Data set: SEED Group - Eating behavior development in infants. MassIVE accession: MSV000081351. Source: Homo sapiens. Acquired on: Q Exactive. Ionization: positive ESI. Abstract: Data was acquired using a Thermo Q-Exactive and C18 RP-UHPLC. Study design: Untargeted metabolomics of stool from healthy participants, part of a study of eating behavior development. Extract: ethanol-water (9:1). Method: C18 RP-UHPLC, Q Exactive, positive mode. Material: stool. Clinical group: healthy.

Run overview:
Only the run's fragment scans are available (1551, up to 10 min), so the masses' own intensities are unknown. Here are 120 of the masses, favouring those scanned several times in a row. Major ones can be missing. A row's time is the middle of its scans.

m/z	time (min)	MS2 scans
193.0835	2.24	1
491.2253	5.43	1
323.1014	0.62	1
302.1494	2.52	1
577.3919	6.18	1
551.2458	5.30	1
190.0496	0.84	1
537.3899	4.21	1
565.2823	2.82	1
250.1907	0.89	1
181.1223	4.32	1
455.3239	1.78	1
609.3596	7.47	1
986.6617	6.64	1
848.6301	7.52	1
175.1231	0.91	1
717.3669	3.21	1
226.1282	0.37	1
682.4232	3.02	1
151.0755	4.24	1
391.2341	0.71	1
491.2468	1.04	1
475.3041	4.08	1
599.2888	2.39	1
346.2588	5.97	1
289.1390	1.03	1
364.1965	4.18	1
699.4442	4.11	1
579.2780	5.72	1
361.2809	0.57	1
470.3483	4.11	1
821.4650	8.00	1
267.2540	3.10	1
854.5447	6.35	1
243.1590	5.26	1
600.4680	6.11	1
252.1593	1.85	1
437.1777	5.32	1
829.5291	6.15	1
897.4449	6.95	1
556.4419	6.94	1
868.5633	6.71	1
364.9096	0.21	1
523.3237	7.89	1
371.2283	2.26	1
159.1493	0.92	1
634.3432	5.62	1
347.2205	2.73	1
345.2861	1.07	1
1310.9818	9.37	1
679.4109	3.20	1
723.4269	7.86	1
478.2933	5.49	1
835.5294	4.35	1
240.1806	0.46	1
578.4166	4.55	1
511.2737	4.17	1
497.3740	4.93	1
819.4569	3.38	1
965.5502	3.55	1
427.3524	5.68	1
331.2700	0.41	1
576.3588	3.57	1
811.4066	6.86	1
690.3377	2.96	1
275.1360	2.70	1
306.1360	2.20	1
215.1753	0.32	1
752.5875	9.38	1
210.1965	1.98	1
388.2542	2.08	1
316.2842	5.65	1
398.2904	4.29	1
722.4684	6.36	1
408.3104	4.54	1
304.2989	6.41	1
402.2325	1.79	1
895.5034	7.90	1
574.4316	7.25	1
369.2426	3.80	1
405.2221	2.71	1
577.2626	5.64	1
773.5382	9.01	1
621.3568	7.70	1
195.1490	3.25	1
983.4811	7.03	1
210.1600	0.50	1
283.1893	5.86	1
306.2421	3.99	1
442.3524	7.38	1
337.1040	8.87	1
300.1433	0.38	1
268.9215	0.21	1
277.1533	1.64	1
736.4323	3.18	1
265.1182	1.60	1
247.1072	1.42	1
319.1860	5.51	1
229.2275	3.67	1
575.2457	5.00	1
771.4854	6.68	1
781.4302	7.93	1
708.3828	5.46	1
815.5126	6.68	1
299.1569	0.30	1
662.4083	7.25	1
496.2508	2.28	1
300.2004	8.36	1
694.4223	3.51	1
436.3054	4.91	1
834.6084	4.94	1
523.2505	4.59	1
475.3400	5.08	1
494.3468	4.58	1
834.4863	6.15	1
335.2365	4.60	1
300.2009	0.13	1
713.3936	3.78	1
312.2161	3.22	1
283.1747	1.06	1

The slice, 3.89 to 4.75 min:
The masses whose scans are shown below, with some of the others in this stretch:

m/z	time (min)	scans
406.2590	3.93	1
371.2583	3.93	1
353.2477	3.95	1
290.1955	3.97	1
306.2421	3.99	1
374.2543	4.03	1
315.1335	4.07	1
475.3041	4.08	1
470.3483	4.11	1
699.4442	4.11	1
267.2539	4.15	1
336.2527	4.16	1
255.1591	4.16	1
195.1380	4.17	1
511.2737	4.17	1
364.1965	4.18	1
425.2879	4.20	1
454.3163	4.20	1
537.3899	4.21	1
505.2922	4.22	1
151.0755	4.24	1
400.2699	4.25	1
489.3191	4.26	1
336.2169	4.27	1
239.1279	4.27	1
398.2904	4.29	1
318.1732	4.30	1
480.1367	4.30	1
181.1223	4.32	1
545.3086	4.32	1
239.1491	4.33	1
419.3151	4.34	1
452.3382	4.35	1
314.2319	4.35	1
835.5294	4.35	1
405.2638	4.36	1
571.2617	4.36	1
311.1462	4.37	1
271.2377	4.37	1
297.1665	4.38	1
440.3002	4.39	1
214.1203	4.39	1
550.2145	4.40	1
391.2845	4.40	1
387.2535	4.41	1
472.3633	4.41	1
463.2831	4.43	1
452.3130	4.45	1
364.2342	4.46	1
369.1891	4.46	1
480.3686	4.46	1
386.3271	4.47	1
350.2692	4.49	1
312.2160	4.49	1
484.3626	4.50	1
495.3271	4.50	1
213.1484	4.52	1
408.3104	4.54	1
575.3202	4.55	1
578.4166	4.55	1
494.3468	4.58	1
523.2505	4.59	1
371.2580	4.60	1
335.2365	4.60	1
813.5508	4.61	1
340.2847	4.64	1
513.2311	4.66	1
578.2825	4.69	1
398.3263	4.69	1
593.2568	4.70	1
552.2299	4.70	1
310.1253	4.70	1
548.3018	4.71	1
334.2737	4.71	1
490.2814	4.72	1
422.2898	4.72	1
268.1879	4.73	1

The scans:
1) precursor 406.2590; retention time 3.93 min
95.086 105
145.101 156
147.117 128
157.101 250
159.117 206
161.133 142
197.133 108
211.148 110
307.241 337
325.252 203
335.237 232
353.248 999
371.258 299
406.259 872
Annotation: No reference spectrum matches. No confident formula. Small ions: 161.133 C12H17+, 159.117 C12H15+, 157.101 C12H13+, 147.117 C11H15+, 145.101 C11H13+, 95.086 C7H11+.

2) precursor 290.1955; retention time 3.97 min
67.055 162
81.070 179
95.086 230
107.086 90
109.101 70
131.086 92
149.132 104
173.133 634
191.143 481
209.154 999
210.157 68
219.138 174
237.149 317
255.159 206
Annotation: Composition C14H28NO5+; not identified further.
Peak assignments:
- 255.159: C14H23O4+
- 237.149: C14H21O3+
- 219.138: C14H19O2+
- 209.154: C13H21O2+
- 191.143: C13H19O+
- 173.133: C13H17+
- 149.132: C11H17+
- 131.086: C10H11+
- 109.101: C8H13+
- 107.086: C8H11+
- 95.086: C7H11+
- 81.070: C6H9+
- 67.055: C5H7+

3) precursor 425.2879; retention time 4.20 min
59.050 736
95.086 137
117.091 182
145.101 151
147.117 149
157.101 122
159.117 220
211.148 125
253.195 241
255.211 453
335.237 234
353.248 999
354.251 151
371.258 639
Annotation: Ion C24H41O6+, likely [M+H]+ of C24H40O6; structure open. Likely class: Steroids and steroid derivatives.
Peak assignments:
- 371.258: C24H35O3+
- 353.248: C24H33O2+
- 335.237: C24H31O+
- 211.148: C16H19+
- 159.117: C12H15+
- 157.101: C12H13+
- 147.117: C11H15+
- 145.101: C11H13+
- 117.091: C6H13O2+
- 95.086: C7H11+
- 59.050: C3H7O+

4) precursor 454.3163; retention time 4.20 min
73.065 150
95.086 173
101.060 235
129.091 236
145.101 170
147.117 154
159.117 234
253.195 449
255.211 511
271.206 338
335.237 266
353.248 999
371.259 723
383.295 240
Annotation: Best ion formula, uncertain: C25H44NO6+.
Peak assignments:
- 371.259: C24H35O3+
- 353.248: C24H33O2+
- 335.237: C24H31O+
- 159.117: C12H15+
- 147.117: C11H15+
- 145.101: C11H13+
- 129.091: C7H13O2+
- 101.060: C5H9O2+
- 95.086: C7H11+
- 73.065: C4H9O+

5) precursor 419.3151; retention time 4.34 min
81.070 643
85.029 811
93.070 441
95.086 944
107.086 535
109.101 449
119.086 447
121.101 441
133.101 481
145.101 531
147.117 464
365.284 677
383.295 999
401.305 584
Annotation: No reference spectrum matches. No confident formula. Mass differences fit H2O to 401.305, 2 H2O to 383.295, 3 H2O to 365.284. Small ions: 147.117 C11H15+, 145.101 C11H13+, 121.101 C9H13+, 119.086 C9H11+, 109.101 C8H13+, 107.086 C8H11+, 95.086 C7H11+, 93.070 C7H9+, 85.029 C4H5O2+, 81.070 C6H9+.

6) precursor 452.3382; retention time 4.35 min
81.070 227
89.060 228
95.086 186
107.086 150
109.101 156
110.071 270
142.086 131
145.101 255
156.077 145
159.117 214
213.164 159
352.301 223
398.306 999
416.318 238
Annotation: [M+H]+ of C26H45NO5; a weak lead is CC(CCCNCC(=O)O)C1CCC2C3C(O)CC4CC(O)CCC4(C)C3CC(O)C12C or something close to it. Likely class: Steroids and steroid derivatives.
Peak assignments:
- 416.318: C26H42NO3+
- 398.306: C26H40NO2+
- 352.301: C25H38N+
- 213.164: C16H21+
- 159.117: C12H15+
- 145.101: C11H13+
- 142.086: C7H12NO2+
- 109.101: C8H13+
- 107.086: C8H11+
- 95.086: C7H11+
- 81.070: C6H9+

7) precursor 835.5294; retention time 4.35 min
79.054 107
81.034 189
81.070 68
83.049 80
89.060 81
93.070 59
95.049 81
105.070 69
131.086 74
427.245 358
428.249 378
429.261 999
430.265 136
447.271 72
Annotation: [2M+Na]+ of C24H38O5; a weak lead is 3-alpha-7-beta-12-keto, CC(CCC(=O)O)C1CCC2C3C(O)CC4CC(O)CCC4(C)C3CC(=O)C12C or something close to it. Another ion of the same compound would help confirm this.
Peak assignments:
- 447.271: C24H40NaO6+
- 429.261: C24H38NaO5+
- 427.245: C24H36NaO5+
- 131.086: C10H11+
- 105.070: C8H9+
- 95.049: C6H7O+
- 93.070: C7H9+
- 83.049: C5H7O+
- 81.070: C6H9+
- 81.034: C5H5O+
- 79.054: C6H7+

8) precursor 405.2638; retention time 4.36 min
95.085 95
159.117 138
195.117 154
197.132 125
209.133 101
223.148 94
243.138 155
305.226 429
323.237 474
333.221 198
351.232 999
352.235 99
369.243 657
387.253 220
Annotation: Putatively 3a-7,12-diketo-cholanic-acid (C24H36O5, [M+H]+): CC(CCC(=O)O)C1CCC2C3C(=O)CC4CC(O)CCC4(C)C3CC(=O)C12C No standard was run, so an isomer is possible. (Lipids and lipid-like molecules / Steroids and steroid derivatives).
Peak assignments:
- 387.253: C24H35O4+
- 369.243: C24H33O3+
- 351.232: C24H31O2+
- 333.221: C24H29O+
- 323.237: C23H31O+
- 305.226: C23H29+
- 243.138: C16H19O2+
- 209.133: C16H17+
- 197.132: C15H17+
- 195.117: C15H15+
- 159.117: C12H15+
- 95.085: C7H11+

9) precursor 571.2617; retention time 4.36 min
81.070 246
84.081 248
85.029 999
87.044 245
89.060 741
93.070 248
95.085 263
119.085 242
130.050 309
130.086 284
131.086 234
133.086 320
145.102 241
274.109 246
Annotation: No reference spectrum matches. No confident formula. Small ions: 145.102 C11H13+, 131.086 C10H11+, 130.086 C6H12NO2+, 130.050 C5H8NO3+, 119.085 C9H11+, 95.085 C7H11+, 93.070 C7H9+, 89.060 C4H9O2+, 87.044 C4H7O2+, 85.029 C4H5O2+, 84.081 C5H10N+, 81.070 C6H9+.

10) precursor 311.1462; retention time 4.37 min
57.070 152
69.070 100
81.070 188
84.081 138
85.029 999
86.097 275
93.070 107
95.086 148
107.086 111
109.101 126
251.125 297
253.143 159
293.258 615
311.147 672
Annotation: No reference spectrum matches. No confident formula. Mass differences fit C2H4O2 to 251.125. Small ions: 109.101 C8H13+, 107.086 C8H11+, 95.086 C7H11+, 93.070 C7H9+, 86.097 C5H12N+, 85.029 C4H5O2+, 84.081 C5H10N+, 81.070 C6H9+, 69.070 C5H9+, 57.070 C4H9+.

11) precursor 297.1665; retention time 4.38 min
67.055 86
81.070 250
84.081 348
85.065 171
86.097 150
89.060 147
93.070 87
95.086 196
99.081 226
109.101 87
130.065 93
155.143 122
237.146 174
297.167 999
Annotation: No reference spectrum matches. No confident formula. Mass differences fit C2H4O2 to 237.146. Small ions: 155.143 C10H19O+, 109.101 C8H13+, 99.081 C6H11O+, 95.086 C7H11+, 93.070 C7H9+, 89.060 C4H9O2+, 86.097 C5H12N+, 85.065 C5H9O+, 84.081 C5H10N+, 81.070 C6H9+, 67.055 C5H7+.

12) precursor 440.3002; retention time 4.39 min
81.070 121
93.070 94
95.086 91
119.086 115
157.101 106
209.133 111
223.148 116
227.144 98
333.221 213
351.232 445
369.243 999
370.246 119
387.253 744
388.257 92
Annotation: Ion C24H42NO6+, likely [M+NH4]+ of C24H38O6; structure open. Likely class: Steroids and steroid derivatives.
Ranked candidates for C24H38O6 [M+NH4]+:
- 9% CC(CCC(=O)O)C1CCC2C3C(O)C(=O)C4CC(O)CCC4(C)C3CC(O)C12C
- 7% Monoketocholic acid, CC(CCC(=O)O)C1CCC2C3C(O)CC4CC(O)CC(=O)C4(C)C3CC(O)C12C
- 7% CC(CCC(=O)O)C1CCC2C3C(O)CC4CC(=O)C(O)CC4(C)C3CC(O)C12C
- 77% something else
Peak assignments:
- 387.253: C24H35O4+
- 369.243: C24H33O3+
- 351.232: C24H31O2+
- 227.144: C16H19O+
- 223.148: C17H19+
- 209.133: C16H17+
- 157.101: C12H13+
- 119.086: C9H11+
- 95.086: C7H11+
- 93.070: C7H9+
- 81.070: C6H9+

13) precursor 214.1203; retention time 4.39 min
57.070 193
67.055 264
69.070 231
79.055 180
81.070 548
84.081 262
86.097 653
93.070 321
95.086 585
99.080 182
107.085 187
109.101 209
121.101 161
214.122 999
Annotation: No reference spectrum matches. No confident formula. Small ions: 121.101 C9H13+, 109.101 C8H13+, 107.085 C8H11+, 99.080 C6H11O+, 95.086 C7H11+, 93.070 C7H9+, 86.097 C5H12N+, 84.081 C5H10N+, 81.070 C6H9+, 79.055 C6H7+, 69.070 C5H9+, 67.055 C5H7+, 57.070 C4H9+.

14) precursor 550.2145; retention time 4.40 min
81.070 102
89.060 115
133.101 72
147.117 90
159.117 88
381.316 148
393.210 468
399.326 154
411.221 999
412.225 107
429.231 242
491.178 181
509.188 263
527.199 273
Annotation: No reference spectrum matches. No confident formula. Small ions: 159.117 C12H15+, 147.117 C11H15+, 89.060 C4H9O2+, 81.070 C6H9+.

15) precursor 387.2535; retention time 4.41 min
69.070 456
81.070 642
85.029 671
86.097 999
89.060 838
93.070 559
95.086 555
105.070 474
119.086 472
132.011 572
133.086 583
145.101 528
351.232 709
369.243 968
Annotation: Comes out with scan 8, and the two masses fit one molecule, C24H36O5, as [M+H]+ there and [M+H-H2O]+ here. From this scan alone: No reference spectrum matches. No confident formula. Mass differences fit H2O to 369.243, 2 H2O to 351.232. Small ions: 145.101 C11H13+, 119.086 C9H11+, 105.070 C8H9+, 95.086 C7H11+, 93.070 C7H9+, 89.060 C4H9O2+, 86.097 C5H12N+, 85.029 C4H5O2+, 81.070 C6H9+, 69.070 C5H9+.

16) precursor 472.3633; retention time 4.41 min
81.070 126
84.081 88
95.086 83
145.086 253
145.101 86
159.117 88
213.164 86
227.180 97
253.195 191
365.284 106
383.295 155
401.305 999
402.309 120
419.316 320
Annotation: Ion C26H50NO6+, likely [M+NH4]+ of C26H46O6; structure open. Likely class: Steroids and steroid derivatives.
Ranked candidates for C26H46O6 [M+NH4]+:
- 44% 27-Norcholestanehexol, CC(CCC(O)C(O)CO)C1CCC2C3C(O)CC4CC(O)CCC4(C)C3CC(O)C12C
- 56% something else
Peak assignments:
- 419.316: C26H43O4+
- 401.305: C26H41O3+
- 383.295: C26H39O2+
- 253.195: C19H25+
- 227.180: C17H23+
- 213.164: C16H21+
- 159.117: C12H15+
- 145.101: C11H13+
- 145.086: C7H13O3+
- 95.086: C7H11+
- 81.070: C6H9+

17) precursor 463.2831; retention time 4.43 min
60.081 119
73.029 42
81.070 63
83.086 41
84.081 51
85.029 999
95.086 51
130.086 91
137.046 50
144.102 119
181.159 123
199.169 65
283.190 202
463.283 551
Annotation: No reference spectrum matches. Formula candidates: C22H43N2O6S+, score 0.14. Small ions: 144.102 C7H14NO2+, 130.086 C6H12NO2+, 95.086 C7H11+, 85.029 C4H5O2+, 84.081 C5H10N+, 81.070 C6H9+, 60.081 C3H10N+.

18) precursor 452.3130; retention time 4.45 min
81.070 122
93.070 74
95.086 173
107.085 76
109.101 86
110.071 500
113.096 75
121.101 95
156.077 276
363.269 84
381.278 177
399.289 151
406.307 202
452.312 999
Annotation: Ion C24H42N3O5+, likely [M+H]+ of C24H41N3O5; structure open. This scan alone may not settle the call.
Peak assignments:
- 452.312: C24H42N3O5+ precursor
- 406.307: C23H40N3O3+
- 399.289: C24H37N3O2+•
- 381.278: C24H35N3O+•
- 363.269: C24H33N3+•
- 156.077: C6H10N3O2+
- 121.101: C9H13+
- 113.096: C7H13O+
- 110.071: C5H8N3+
- 109.101: C8H13+
- 107.085: C8H11+
- 95.086: C7H11+
- 93.070: C7H9+
- 81.070: C6H9+

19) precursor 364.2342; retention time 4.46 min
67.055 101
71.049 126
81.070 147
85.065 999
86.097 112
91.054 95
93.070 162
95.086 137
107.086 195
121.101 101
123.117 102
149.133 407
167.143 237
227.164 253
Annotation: Best ion formula, uncertain: C17H34NO7+.
Peak assignments:
- 227.164: C13H23O3+
- 167.143: C11H19O+
- 149.133: C11H17+
- 123.117: C9H15+
- 121.101: C9H13+
- 107.086: C8H11+
- 95.086: C7H11+
- 93.070: C7H9+
- 91.054: C7H7+
- 85.065: C5H9O+
- 81.070: C6H9+
- 71.049: C4H7O+
- 67.055: C5H7+

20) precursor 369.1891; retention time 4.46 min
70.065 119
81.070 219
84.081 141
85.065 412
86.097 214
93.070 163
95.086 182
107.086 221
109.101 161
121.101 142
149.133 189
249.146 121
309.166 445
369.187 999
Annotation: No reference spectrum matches. No confident formula. Small ions: 149.133 C11H17+, 121.101 C9H13+, 109.101 C8H13+, 107.086 C8H11+, 95.086 C7H11+, 93.070 C7H9+, 86.097 C5H12N+, 85.065 C5H9O+, 84.081 C5H10N+, 81.070 C6H9+, 70.065 C4H8N+.

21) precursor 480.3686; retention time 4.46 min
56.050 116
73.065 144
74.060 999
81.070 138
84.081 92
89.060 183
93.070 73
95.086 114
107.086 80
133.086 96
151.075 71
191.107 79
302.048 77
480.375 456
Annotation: Ion C28H50NO5+, likely [M+H]+ of C28H49NO5; structure open. Likely class: Steroids and steroid derivatives.
Peak assignments:
- 191.107: C12H15O2+
- 151.075: C9H11O2+
- 107.086: C8H11+
- 95.086: C7H11+
- 93.070: C7H9+
- 84.081: C5H10N+
- 81.070: C6H9+
- 74.060: C3H8NO+
- 73.065: C4H9O+
- 56.050: C3H6N+

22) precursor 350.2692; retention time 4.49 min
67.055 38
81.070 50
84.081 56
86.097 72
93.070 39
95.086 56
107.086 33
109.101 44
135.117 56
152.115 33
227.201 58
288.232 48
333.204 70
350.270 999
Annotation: Composition C21H36NO3+; not identified further.
Peak assignments:
- 350.270: C21H36NO3+ precursor
- 288.232: C19H30NO+
- 227.201: C14H27O2+
- 135.117: C10H15+
- 109.101: C8H13+
- 107.086: C8H11+
- 95.086: C7H11+
- 93.070: C7H9+
- 81.070: C6H9+
- 67.055: C5H7+

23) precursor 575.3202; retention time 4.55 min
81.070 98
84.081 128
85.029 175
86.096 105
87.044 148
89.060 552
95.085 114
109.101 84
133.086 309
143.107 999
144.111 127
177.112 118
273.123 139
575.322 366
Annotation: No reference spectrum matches. Formula candidates: C24H51N2O11S+, score 0.45. Small ions: 143.107 C8H15O2+, 109.101 C8H13+, 95.085 C7H11+, 89.060 C4H9O2+, 87.044 C4H7O2+, 86.096 C5H12N+, 85.029 C4H5O2+, 84.081 C5H10N+, 81.070 C6H9+.

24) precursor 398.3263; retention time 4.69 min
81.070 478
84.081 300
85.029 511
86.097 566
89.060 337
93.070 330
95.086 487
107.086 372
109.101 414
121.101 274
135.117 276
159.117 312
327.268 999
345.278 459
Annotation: Best ion formula, uncertain: C23H44NO4+.
Peak assignments:
- 345.278: C23H37O2+
- 327.268: C23H35O+
- 159.117: C12H15+
- 135.117: C10H15+
- 121.101: C9H13+
- 109.101: C8H13+
- 107.086: C8H11+
- 95.086: C7H11+
- 93.070: C7H9+
- 86.097: C5H12N+
- 85.029: C4H5O2+
- 84.081: C5H10N+
- 81.070: C6H9+

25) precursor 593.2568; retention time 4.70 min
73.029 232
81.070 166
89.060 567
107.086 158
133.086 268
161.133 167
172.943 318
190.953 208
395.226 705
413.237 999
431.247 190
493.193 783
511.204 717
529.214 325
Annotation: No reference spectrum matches. No confident formula. Small ions: 161.133 C12H17+, 107.086 C8H11+, 89.060 C4H9O2+, 81.070 C6H9+, 73.029 C3H5O2+.

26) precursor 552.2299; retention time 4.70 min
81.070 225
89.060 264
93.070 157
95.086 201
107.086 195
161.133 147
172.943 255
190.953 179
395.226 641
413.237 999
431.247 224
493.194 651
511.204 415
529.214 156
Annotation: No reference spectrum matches. No confident formula. Small ions: 161.133 C12H17+, 107.086 C8H11+, 95.086 C7H11+, 93.070 C7H9+, 89.060 C4H9O2+, 81.070 C6H9+.

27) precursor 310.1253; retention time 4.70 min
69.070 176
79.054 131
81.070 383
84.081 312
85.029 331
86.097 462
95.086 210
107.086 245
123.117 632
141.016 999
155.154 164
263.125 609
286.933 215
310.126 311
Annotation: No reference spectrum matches. No confident formula. Small ions: 123.117 C9H15+, 107.086 C8H11+, 95.086 C7H11+, 86.097 C5H12N+, 85.029 C4H5O2+, 84.081 C5H10N+, 81.070 C6H9+, 79.054 C6H7+, 69.070 C5H9+.

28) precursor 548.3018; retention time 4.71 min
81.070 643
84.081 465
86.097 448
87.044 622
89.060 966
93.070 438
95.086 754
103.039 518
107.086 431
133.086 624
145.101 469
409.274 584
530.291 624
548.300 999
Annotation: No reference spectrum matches. Formula candidates: C28H47NNaO6S+, score 0.26; C30H46NO6S+, score 0.12. Mass differences fit H2O to 530.291. Small ions: 145.101 C11H13+, 107.086 C8H11+, 103.039 C4H7O3+, 95.086 C7H11+, 93.070 C7H9+, 89.060 C4H9O2+, 87.044 C4H7O2+, 86.097 C5H12N+, 84.081 C5H10N+, 81.070 C6H9+.

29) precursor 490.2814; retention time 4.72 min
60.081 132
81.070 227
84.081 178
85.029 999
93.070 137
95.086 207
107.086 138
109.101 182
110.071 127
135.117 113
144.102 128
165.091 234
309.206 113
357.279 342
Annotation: [M+NH4]+ of C24H40O7S; probably CC(CCC(=O)O)C1CCC2C3CCC4CC(OS(=O)(=O)O)CCC4(C)C3CC(O)C12C or a near isomer. This scan alone may not settle the call.
Ranked candidates for C24H40O7S [M+NH4]+:
- 9% CC(CCC(=O)O)C1CCC2C3CCC4CC(OS(=O)(=O)O)CCC4(C)C3CC(O)C12C
- 7% Ursodeoxycholic acid 3-sulfate, CC(CCC(=O)O)C1CCC2C3C(O)CC4CC(OS(=O)(=O)O)CCC4(C)C3CCC12C
- 5% deoxycholic acid 12-sulfate, CC(CCC(=O)O)C1CCC2C3CCC4CC(O)CCC4(C)C3CC(OS(=O)(=O)O)C12C
- 4% Chenodeoxycholic acid sulfate, CC(CCC(=O)O)C1CCC2C3C(OS(=O)(=O)O)CC4CC(O)CCC4(C)C3CCC12C
- 75% something else
Peak assignments:
- 309.206: C18H29O4+
- 165.091: C10H13O2+
- 135.117: C10H15+
- 109.101: C8H13+
- 107.086: C8H11+
- 95.086: C7H11+
- 93.070: C7H9+
- 85.029: C4H5O2+
- 81.070: C6H9+

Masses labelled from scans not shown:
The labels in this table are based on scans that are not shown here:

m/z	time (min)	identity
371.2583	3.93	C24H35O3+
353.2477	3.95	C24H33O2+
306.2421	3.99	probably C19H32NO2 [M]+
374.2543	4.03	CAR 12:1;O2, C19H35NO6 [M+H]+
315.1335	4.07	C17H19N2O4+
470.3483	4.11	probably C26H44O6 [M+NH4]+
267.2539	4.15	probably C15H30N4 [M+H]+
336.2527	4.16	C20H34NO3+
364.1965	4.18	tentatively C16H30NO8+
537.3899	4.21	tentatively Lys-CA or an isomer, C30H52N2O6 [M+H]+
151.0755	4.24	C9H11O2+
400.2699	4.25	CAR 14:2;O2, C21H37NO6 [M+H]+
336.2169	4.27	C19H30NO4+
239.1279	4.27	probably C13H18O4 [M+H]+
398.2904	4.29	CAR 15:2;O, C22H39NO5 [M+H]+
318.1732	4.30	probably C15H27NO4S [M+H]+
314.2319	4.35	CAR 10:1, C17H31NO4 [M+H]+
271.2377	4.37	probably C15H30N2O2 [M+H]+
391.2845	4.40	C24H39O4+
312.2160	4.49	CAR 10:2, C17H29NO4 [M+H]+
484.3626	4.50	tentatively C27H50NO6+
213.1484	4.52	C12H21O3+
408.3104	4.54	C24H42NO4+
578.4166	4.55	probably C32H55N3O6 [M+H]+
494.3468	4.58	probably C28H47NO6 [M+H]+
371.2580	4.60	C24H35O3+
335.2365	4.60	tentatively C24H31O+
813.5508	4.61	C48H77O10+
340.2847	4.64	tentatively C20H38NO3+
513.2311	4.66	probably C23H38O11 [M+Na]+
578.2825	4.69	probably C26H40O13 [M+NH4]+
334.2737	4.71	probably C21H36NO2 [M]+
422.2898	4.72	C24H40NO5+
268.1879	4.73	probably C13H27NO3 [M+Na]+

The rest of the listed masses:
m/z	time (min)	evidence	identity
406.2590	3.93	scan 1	not assigned
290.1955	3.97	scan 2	C14H28NO5+
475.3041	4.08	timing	probably [M+Na]+ of the molecule that gives 470.3483 (C26H44O6)
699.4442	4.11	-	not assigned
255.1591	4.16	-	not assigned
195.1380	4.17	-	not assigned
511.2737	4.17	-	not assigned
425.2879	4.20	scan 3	probably C24H40O6 [M+H]+
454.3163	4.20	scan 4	tentatively C25H44NO6+
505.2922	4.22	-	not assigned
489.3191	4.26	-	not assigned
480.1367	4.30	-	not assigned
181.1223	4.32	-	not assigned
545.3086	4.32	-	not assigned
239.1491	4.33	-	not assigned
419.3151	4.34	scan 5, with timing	probably [M+H-2H2O]+ of the molecule that gives 472.3633 (C26H46O6)
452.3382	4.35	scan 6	tentatively CC(CCCNCC(=O)O)C1CCC2C3C(O)CC4CC(O)CCC4(C)C3CC(O)C12C or an isomer, C26H45NO5 [M+H]+
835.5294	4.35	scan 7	tentatively 3-alpha-7-beta-12-keto or an isomer, C24H38O5 [2M+Na]+
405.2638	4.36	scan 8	putatively 3a-7,12-diketo-cholanic-acid, C24H36O5 [M+H]+
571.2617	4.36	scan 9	not assigned
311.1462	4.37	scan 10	not assigned
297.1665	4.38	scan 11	not assigned
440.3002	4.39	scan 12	probably C24H38O6 [M+NH4]+
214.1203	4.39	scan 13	not assigned
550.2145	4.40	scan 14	not assigned
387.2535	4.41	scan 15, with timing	probably [M+H-H2O]+ of the molecule that gives 405.2638 (putatively 3a-7,12-diketo-cholanic-acid)
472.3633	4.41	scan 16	probably C26H46O6 [M+NH4]+
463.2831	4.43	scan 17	not assigned
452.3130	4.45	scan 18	probably C24H41N3O5 [M+H]+
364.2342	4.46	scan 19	tentatively C17H34NO7+
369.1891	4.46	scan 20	not assigned
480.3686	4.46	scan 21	probably C28H49NO5 [M+H]+
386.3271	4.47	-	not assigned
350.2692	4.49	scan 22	C21H36NO3+
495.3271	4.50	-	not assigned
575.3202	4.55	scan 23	not assigned
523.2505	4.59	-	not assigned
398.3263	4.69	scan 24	tentatively C23H44NO4+
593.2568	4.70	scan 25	not assigned
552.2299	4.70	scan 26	not assigned
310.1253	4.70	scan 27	not assigned
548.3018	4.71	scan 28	not assigned
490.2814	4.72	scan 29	likely CC(CCC(=O)O)C1CCC2C3CCC4CC(OS(=O)(=O)O)CCC4(C)C3CC(O)C12C or an isomer, C24H40O7S [M+NH4]+

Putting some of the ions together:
- At 4.11 min, 2 masses probably come from one molecule, C26H44O6: 470.3483 [M+NH4]+ and 475.3041 [M+Na]+.
- At 4.36 min, 2 masses probably come from one molecule, putatively 3a-7,12-diketo-cholanic-acid (C24H36O5): 405.2638 [M+H]+ and 387.2535 [M+H-H2O]+.
- At 4.41 min, 2 masses probably come from one molecule, C26H46O6: 472.3633 [M+NH4]+ and 419.3151 [M+H-2H2O]+.